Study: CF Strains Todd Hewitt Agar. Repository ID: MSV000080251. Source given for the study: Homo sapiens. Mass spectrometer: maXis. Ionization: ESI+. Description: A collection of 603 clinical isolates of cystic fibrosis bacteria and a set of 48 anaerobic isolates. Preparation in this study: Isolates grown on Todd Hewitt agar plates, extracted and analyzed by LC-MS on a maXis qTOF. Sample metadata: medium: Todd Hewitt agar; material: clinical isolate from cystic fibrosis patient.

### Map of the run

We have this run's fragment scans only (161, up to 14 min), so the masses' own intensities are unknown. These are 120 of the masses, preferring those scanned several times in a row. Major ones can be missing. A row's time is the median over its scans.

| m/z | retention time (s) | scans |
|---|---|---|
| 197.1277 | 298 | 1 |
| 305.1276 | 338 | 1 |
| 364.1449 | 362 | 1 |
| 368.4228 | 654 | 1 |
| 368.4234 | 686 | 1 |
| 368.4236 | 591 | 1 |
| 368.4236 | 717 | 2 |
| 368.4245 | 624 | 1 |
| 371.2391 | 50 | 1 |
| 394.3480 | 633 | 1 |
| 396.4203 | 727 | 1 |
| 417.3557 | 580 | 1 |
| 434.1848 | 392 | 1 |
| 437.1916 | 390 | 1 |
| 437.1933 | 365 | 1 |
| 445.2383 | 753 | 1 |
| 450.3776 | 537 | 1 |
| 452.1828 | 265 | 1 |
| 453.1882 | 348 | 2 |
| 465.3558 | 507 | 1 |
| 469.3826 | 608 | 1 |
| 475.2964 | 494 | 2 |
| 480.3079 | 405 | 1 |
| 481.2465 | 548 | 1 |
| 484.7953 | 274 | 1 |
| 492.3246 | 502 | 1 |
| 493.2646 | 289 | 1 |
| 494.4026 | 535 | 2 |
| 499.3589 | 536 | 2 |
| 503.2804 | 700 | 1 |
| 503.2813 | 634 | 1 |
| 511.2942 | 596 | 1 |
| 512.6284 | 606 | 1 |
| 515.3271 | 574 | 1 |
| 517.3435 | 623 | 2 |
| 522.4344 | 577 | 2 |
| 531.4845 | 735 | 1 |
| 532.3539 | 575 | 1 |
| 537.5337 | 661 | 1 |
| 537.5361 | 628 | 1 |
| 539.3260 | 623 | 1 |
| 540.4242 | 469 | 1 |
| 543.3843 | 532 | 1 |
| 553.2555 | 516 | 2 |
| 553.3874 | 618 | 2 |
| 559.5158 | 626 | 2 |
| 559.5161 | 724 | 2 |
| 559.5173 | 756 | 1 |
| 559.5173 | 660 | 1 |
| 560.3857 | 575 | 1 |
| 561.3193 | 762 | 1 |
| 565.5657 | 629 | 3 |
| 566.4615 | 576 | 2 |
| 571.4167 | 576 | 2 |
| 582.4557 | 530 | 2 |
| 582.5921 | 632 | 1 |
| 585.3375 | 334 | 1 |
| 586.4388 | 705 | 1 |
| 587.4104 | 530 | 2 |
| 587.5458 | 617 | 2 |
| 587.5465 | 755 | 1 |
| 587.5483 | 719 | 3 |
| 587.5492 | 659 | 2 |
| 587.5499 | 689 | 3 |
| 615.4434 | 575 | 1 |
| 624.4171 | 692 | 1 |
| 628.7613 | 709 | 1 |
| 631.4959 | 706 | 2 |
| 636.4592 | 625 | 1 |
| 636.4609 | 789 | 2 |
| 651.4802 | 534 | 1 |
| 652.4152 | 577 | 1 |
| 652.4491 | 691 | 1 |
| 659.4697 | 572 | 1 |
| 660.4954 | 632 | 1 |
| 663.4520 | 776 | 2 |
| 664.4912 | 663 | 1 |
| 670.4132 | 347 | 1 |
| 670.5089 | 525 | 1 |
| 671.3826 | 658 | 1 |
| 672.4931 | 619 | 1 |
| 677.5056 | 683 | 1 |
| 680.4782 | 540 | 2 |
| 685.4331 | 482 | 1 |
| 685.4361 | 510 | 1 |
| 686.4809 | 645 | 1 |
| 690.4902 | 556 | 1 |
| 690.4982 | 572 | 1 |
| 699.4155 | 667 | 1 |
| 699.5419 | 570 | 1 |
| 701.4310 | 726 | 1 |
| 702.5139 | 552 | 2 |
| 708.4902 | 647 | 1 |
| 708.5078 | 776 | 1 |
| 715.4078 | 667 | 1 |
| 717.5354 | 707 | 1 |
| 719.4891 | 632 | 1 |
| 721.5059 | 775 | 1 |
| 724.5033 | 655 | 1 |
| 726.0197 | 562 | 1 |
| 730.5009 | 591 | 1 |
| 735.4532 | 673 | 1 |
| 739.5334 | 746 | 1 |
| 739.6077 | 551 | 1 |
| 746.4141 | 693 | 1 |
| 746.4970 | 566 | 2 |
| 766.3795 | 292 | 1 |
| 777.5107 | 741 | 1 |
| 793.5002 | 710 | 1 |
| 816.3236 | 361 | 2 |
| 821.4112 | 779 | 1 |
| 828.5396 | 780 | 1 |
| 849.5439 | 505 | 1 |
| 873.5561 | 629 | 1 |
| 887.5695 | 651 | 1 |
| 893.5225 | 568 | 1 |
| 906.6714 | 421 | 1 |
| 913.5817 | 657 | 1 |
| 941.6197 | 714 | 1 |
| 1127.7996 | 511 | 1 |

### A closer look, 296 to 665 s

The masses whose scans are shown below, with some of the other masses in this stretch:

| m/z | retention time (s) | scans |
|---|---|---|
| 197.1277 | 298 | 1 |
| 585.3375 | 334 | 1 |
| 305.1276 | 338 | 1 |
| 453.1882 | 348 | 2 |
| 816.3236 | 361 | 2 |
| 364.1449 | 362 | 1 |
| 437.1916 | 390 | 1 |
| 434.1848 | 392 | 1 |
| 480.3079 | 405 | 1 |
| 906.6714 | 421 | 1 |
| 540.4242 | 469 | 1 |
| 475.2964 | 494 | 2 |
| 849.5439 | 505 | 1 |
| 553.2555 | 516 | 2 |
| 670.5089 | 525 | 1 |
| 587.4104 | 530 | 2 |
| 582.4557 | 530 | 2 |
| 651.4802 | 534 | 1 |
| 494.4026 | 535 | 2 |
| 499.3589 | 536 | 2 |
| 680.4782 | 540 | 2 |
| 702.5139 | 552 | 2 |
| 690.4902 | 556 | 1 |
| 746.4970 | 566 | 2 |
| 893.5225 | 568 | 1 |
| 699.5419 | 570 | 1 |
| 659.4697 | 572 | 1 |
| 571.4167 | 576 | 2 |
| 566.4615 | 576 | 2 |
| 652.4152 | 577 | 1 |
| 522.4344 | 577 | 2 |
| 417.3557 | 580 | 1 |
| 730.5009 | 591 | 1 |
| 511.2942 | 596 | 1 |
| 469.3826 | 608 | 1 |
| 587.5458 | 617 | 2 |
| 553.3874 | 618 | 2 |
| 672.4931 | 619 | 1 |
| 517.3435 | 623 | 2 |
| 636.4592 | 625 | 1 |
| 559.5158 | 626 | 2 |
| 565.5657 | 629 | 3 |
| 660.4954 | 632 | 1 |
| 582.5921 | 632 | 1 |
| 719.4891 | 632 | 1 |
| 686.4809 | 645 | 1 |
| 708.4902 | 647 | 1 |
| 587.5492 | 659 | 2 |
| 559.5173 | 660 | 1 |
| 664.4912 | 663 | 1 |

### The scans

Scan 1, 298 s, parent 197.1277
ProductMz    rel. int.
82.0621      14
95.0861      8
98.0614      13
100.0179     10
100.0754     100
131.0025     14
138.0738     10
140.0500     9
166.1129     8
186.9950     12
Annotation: Ion formula probably C10H17N2O2+.
Possible structures for C10H16N2O2 [M+H]+ (probability): CC(=O)N1CC2CN3CCCC(O2)C31, p=0.11; none of these, p=0.89
Annotated peaks: m/z 100.0754 C5H10NO+ (C5H7NO lost); m/z 95.0861 C7H11+ (C3H6N2O2 lost)

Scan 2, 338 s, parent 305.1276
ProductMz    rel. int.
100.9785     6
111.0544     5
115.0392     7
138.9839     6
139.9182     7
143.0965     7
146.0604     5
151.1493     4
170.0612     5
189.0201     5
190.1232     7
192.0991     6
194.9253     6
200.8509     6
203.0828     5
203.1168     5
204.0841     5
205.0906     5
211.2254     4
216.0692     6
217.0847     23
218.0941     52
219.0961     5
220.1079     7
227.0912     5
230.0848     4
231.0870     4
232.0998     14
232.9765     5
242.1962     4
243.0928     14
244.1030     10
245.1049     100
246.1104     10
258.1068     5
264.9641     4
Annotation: Likely formula C19H16N2O2 ([M+H]+, ion C19H17N2O2+).
Annotated peaks: m/z 245.1049 C17H13N2+ (C2H4O2 lost); m/z 243.0928 C17H11N2+ (C2H6O2 lost); m/z 218.0941 C16H12N+ (C3H5NO2 lost); m/z 146.0604 C9H8NO+ (C10H9NO lost); m/z 111.0544 C5H7N2O+ (C14H10O lost)

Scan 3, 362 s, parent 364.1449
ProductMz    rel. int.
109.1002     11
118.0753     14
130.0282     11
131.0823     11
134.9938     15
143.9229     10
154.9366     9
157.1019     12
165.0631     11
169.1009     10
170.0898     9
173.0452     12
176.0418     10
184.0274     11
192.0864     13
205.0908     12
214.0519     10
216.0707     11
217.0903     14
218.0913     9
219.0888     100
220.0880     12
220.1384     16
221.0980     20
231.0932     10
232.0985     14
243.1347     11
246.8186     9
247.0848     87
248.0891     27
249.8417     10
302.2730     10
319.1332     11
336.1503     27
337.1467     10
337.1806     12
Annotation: Mass differences fit CO to 336.1503. Fragments with one fitting formula: 169.1009 C13H13+, 157.1019 C12H13+. Formula: undetermined. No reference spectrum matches.

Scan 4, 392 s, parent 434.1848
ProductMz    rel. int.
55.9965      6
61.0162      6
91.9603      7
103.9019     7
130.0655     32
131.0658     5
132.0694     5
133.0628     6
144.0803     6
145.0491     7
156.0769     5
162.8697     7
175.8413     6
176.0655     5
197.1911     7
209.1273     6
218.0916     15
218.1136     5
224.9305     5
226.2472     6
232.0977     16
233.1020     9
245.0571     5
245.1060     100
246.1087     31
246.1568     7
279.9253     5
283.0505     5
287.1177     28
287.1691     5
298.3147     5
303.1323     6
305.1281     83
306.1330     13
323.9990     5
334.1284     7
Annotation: Fragments with one fitting formula: 144.0803 C10H10N+, 130.0655 C9H8N+. Formula: undetermined. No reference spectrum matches.

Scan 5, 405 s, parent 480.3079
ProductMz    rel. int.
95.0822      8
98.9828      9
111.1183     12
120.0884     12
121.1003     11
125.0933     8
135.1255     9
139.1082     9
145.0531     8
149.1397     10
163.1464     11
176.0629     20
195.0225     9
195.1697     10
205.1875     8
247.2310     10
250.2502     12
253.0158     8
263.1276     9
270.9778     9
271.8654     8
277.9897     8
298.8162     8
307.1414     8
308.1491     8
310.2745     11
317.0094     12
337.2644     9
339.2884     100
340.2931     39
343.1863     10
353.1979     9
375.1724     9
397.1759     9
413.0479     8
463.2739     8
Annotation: Lipid: LPE 18:1 (C23H46NO7P, [M+H]+).
Annotated peaks: m/z 343.1863 C14H32O7P+ (C9H15N lost); m/z 339.2884 C21H39O3+ (C2H8NO4P lost); m/z 310.2745 C19H36NO2+ (C4H11O5P lost); m/z 263.1276 C15H19O4+; m/z 250.2502 C17H32N+; m/z 163.1464 C12H19+; m/z 121.1003 C9H13+; m/z 98.9828 H4O4P+

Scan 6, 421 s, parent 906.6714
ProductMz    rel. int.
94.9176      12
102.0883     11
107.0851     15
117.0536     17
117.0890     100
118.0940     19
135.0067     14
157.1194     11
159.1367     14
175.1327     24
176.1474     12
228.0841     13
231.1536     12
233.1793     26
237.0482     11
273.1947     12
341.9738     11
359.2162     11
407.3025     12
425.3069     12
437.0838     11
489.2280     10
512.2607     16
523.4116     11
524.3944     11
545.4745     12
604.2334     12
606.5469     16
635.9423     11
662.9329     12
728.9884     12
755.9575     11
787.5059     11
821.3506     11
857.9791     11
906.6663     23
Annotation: Fragments with one fitting formula: 117.0536 C5H9O3+, 107.0851 C8H11+. Formula: undetermined. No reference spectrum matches.

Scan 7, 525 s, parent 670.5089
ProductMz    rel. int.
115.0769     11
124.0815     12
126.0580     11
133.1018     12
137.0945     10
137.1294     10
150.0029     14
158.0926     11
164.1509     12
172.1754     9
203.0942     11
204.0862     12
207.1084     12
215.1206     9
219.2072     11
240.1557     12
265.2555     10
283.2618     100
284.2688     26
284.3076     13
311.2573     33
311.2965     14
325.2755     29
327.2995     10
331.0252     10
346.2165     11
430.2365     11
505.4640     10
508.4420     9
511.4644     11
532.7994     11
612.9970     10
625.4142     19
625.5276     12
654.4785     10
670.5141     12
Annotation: Fragments with one fitting formula: 133.1018 C10H13+. Formula: undetermined. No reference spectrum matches.

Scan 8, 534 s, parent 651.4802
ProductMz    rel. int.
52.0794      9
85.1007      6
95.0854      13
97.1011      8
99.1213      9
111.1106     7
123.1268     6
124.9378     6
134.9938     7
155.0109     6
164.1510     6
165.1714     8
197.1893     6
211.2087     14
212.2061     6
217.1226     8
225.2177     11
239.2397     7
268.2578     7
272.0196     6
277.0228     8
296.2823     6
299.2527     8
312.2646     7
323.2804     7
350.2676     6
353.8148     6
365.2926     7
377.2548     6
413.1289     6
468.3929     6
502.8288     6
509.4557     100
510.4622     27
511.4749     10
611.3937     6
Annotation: Ion formula probably C34H69NO8P+. What was isolated is the M+1 isotope of that ion.

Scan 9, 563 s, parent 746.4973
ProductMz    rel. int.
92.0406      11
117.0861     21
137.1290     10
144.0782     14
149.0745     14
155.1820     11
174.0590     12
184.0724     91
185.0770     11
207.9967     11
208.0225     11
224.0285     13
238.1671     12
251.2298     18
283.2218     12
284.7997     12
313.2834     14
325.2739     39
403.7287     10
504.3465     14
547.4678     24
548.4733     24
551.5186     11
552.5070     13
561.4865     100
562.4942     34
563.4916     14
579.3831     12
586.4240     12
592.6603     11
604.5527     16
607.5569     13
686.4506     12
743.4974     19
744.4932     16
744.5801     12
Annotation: Level 3: PS 33:2 | C39H72NO10P | [M+H]+. Sum composition; the individual chains are not resolved.
Annotated peaks: m/z 586.4240 C32H61NO6P+ (C7H12O4 lost); m/z 562.4942 C32H69NO4P+ (C7H4O6 lost); m/z 561.4865 C36H65O4+ (C3H8NO6P lost); m/z 547.4678 C35H63O4+ (C4H10NO6P lost); m/z 504.3465 C26H51NO6P+; m/z 325.2739 C20H37O3+

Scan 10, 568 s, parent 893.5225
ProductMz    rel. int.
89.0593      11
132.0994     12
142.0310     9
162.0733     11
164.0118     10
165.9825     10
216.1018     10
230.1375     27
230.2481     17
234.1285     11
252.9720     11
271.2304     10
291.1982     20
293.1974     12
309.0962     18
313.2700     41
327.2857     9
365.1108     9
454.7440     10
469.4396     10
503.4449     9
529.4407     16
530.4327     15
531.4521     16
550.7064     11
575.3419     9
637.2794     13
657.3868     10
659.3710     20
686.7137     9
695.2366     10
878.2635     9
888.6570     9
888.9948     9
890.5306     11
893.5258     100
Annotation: Fragments with one fitting formula: 89.0593 C4H9O2+. Formula: undetermined. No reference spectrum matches.

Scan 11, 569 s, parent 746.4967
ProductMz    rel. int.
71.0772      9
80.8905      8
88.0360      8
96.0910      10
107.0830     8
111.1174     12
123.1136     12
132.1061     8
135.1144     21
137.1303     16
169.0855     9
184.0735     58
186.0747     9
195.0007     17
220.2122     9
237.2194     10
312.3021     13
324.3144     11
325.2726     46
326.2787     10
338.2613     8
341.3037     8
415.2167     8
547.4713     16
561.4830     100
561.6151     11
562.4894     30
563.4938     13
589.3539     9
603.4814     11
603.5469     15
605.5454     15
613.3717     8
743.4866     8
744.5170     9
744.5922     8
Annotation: Level 3: PS 33:2 | C39H72NO10P | [M+H]+. Sum composition; the individual chains are not resolved.
Annotated peaks: m/z 562.4894 C32H69NO4P+ (C7H4O6 lost); m/z 561.4830 C36H65O4+ (C3H8NO6P lost); m/z 547.4713 C35H63O4+ (C4H10NO6P lost); m/z 341.3037 C21H41O3+; m/z 325.2726 C20H37O3+; m/z 237.2194 C16H29O+; m/z 186.0747 C8H12NO4+; m/z 169.0855 C9H13O3+; m/z 111.1174 C8H15+

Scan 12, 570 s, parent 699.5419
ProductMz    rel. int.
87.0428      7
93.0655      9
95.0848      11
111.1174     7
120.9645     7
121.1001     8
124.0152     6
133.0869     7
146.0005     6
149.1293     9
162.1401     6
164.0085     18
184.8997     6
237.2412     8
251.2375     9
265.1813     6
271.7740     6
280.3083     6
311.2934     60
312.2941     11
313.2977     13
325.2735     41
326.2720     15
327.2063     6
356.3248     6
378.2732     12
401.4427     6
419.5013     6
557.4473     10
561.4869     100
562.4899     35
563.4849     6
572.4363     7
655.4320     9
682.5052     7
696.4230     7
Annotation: Ion formula probably C36H76NO11+. What was isolated is the M+1 isotope of that ion.

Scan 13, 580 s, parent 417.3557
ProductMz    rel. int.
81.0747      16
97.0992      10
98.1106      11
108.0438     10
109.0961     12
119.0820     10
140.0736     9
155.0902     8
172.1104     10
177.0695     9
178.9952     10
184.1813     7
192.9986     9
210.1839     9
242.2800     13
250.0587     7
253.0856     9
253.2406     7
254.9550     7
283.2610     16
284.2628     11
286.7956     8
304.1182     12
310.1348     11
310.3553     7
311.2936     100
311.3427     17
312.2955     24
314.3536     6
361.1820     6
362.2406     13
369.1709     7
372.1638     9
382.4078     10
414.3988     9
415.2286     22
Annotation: Ion formula probably C24H49O5+. Some main peaks are unassigned, so the spectrum may be mixed.

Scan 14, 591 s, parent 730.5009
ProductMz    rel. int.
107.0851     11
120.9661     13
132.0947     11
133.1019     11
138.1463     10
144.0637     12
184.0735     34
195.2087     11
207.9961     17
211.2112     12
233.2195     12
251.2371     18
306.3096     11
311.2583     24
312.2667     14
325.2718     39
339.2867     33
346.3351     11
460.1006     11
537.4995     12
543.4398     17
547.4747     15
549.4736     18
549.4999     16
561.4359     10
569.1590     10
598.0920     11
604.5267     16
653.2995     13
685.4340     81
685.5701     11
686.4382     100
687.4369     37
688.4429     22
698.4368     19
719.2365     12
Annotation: Fragments with one fitting formula: 133.1019 C10H13+, 107.0851 C8H11+. Formula: undetermined. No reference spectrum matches.

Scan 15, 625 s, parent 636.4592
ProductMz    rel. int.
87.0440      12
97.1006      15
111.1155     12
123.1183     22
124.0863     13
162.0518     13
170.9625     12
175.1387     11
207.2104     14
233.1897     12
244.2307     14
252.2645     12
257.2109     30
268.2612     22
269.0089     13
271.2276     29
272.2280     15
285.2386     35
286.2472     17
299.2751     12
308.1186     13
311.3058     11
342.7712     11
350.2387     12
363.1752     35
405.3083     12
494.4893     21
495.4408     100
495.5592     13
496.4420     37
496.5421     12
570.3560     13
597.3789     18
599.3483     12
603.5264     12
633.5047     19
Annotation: PE 28:0, C33H66NO8P, [M+H]+; phosphatidylethanolamine by its class-specific fragments.
Annotated peaks: m/z 495.4408 C31H59O4+ (C2H8NO4P lost); m/z 494.4893 C32H64NO2+ (CH3O6P lost); m/z 271.2276 C16H31O3+; m/z 268.2612 C17H34NO+; m/z 257.2109 C15H29O3+; m/z 233.1897 C16H25O+; m/z 207.2104 C15H27+; m/z 111.1155 C8H15+; m/z 97.1006 C7H13+; m/z 87.0440 C4H7O2+

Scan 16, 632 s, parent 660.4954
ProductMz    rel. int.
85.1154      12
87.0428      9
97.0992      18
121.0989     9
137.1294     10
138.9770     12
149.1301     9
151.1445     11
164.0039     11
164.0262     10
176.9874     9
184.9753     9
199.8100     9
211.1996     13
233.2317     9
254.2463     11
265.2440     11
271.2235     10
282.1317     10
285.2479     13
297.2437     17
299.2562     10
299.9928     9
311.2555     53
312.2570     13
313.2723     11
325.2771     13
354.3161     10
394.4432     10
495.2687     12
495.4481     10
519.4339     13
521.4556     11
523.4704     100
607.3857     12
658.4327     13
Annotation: Ion formula probably C36H71NO7P+. Likely class: Glycerophospholipids.
Annotated peaks: m/z 523.4704 C33H63O4+ (C3H8NO3P lost); m/z 521.4556 C33H61O4+ (C3H10NO3P lost); m/z 354.3161 C25H40N+; m/z 313.2723 C19H37O3+; m/z 311.2555 C19H35O3+; m/z 299.2562 C18H35O3+; m/z 254.2463 C16H32NO+; m/z 87.0428 C4H7O2+

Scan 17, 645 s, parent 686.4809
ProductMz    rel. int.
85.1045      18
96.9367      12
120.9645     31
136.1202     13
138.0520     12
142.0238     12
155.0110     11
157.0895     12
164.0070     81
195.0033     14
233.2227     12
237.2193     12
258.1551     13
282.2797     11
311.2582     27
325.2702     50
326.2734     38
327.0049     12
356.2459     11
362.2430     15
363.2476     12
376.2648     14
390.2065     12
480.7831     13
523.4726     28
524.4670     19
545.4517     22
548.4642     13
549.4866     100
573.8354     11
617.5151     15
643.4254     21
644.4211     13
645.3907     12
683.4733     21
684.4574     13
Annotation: Formula: undetermined. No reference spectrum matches.

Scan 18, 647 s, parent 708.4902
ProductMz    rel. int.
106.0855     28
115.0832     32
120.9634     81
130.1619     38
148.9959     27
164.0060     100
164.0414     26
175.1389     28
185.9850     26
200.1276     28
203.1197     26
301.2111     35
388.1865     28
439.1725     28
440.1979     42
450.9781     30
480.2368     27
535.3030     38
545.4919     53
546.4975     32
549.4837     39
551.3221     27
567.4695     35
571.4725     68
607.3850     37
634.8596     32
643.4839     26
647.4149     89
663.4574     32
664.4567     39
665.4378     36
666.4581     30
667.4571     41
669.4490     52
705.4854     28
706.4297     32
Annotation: Mass differences fit C2H8NO4P to 567.4695. Fragments with one fitting formula: 106.0855 C4H12NO2+. Formula: undetermined. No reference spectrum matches.

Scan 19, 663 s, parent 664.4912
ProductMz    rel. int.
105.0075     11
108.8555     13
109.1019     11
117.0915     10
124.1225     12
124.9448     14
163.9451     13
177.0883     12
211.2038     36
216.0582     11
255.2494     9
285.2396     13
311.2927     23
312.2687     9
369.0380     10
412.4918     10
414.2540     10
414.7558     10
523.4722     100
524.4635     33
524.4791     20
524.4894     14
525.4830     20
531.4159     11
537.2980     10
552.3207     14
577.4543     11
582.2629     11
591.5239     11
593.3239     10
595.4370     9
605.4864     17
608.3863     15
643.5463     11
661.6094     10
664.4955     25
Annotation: Level 3: PE 30:0 | C35H70NO8P | [M+H]+. Sum composition; the individual chains are not resolved.
Annotated peaks: m/z 664.4955 C35H71NO8P+ (precursor); m/z 605.4864 C34H70O6P+ (CHNO2 lost); m/z 577.4543 C32H66O6P+ (C3H5NO2 lost); m/z 531.4159 C30H60O5P+ (C5H11NO3 lost); m/z 525.4830 C33H65O4+ (C2H6NO4P lost); m/z 524.4635 C32H62NO4+ (C3H9O4P lost); m/z 523.4722 C33H63O4+ (C2H8NO4P lost); m/z 312.2687 C22H34N+; m/z 311.2927 C20H39O2+; m/z 285.2396 C17H33O3+; m/z 211.2038 C14H27O+; m/z 117.0915 C6H13O2+; m/z 109.1019 C8H13+

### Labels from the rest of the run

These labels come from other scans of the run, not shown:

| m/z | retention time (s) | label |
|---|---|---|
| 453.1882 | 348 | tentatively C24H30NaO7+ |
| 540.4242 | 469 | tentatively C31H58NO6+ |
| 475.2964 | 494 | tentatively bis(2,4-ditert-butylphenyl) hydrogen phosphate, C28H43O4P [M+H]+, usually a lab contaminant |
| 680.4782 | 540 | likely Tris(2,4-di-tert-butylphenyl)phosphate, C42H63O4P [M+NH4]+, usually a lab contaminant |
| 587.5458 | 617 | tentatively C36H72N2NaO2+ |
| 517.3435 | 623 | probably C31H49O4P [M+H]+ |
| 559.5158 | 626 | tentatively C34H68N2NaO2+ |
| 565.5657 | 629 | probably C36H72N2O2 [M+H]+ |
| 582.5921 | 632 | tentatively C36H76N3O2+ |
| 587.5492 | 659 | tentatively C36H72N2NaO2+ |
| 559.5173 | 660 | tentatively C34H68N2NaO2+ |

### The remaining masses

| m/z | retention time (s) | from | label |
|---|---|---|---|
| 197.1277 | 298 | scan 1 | tentatively C10H17N2O2+ |
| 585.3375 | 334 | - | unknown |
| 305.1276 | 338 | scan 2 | probably C19H16N2O2 [M+H]+ |
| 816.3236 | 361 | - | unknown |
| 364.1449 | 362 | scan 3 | unknown |
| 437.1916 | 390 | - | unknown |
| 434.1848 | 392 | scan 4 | unknown |
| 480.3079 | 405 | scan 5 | LPE 18:1, C23H46NO7P [M+H]+ |
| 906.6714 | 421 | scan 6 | unknown |
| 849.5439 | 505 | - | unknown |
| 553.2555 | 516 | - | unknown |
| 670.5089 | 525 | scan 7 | unknown |
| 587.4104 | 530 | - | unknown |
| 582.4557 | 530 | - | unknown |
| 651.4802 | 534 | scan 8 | perhaps an isotope peak of C34H69NO8P+ |
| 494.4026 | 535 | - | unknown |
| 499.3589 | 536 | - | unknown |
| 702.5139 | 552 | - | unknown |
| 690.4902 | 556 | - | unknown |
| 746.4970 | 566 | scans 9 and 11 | PS 33:2, C39H72NO10P [M+H]+ |
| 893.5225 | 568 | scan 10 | unknown |
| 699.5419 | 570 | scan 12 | perhaps an isotope peak of C36H76NO11+ |
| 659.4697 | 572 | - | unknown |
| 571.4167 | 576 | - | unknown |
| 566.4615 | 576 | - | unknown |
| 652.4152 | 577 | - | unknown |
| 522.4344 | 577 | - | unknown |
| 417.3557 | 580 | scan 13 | tentatively C24H49O5+ (the spectrum may be mixed) |
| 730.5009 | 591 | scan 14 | unknown |
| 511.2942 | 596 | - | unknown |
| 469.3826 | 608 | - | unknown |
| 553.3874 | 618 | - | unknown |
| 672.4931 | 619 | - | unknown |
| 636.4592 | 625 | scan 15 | PE 28:0, C33H66NO8P [M+H]+ |
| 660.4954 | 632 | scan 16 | tentatively C36H71NO7P+ |
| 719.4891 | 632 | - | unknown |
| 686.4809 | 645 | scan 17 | unknown |
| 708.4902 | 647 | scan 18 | unknown |
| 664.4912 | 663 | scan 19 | PE 30:0, C35H70NO8P [M+H]+ |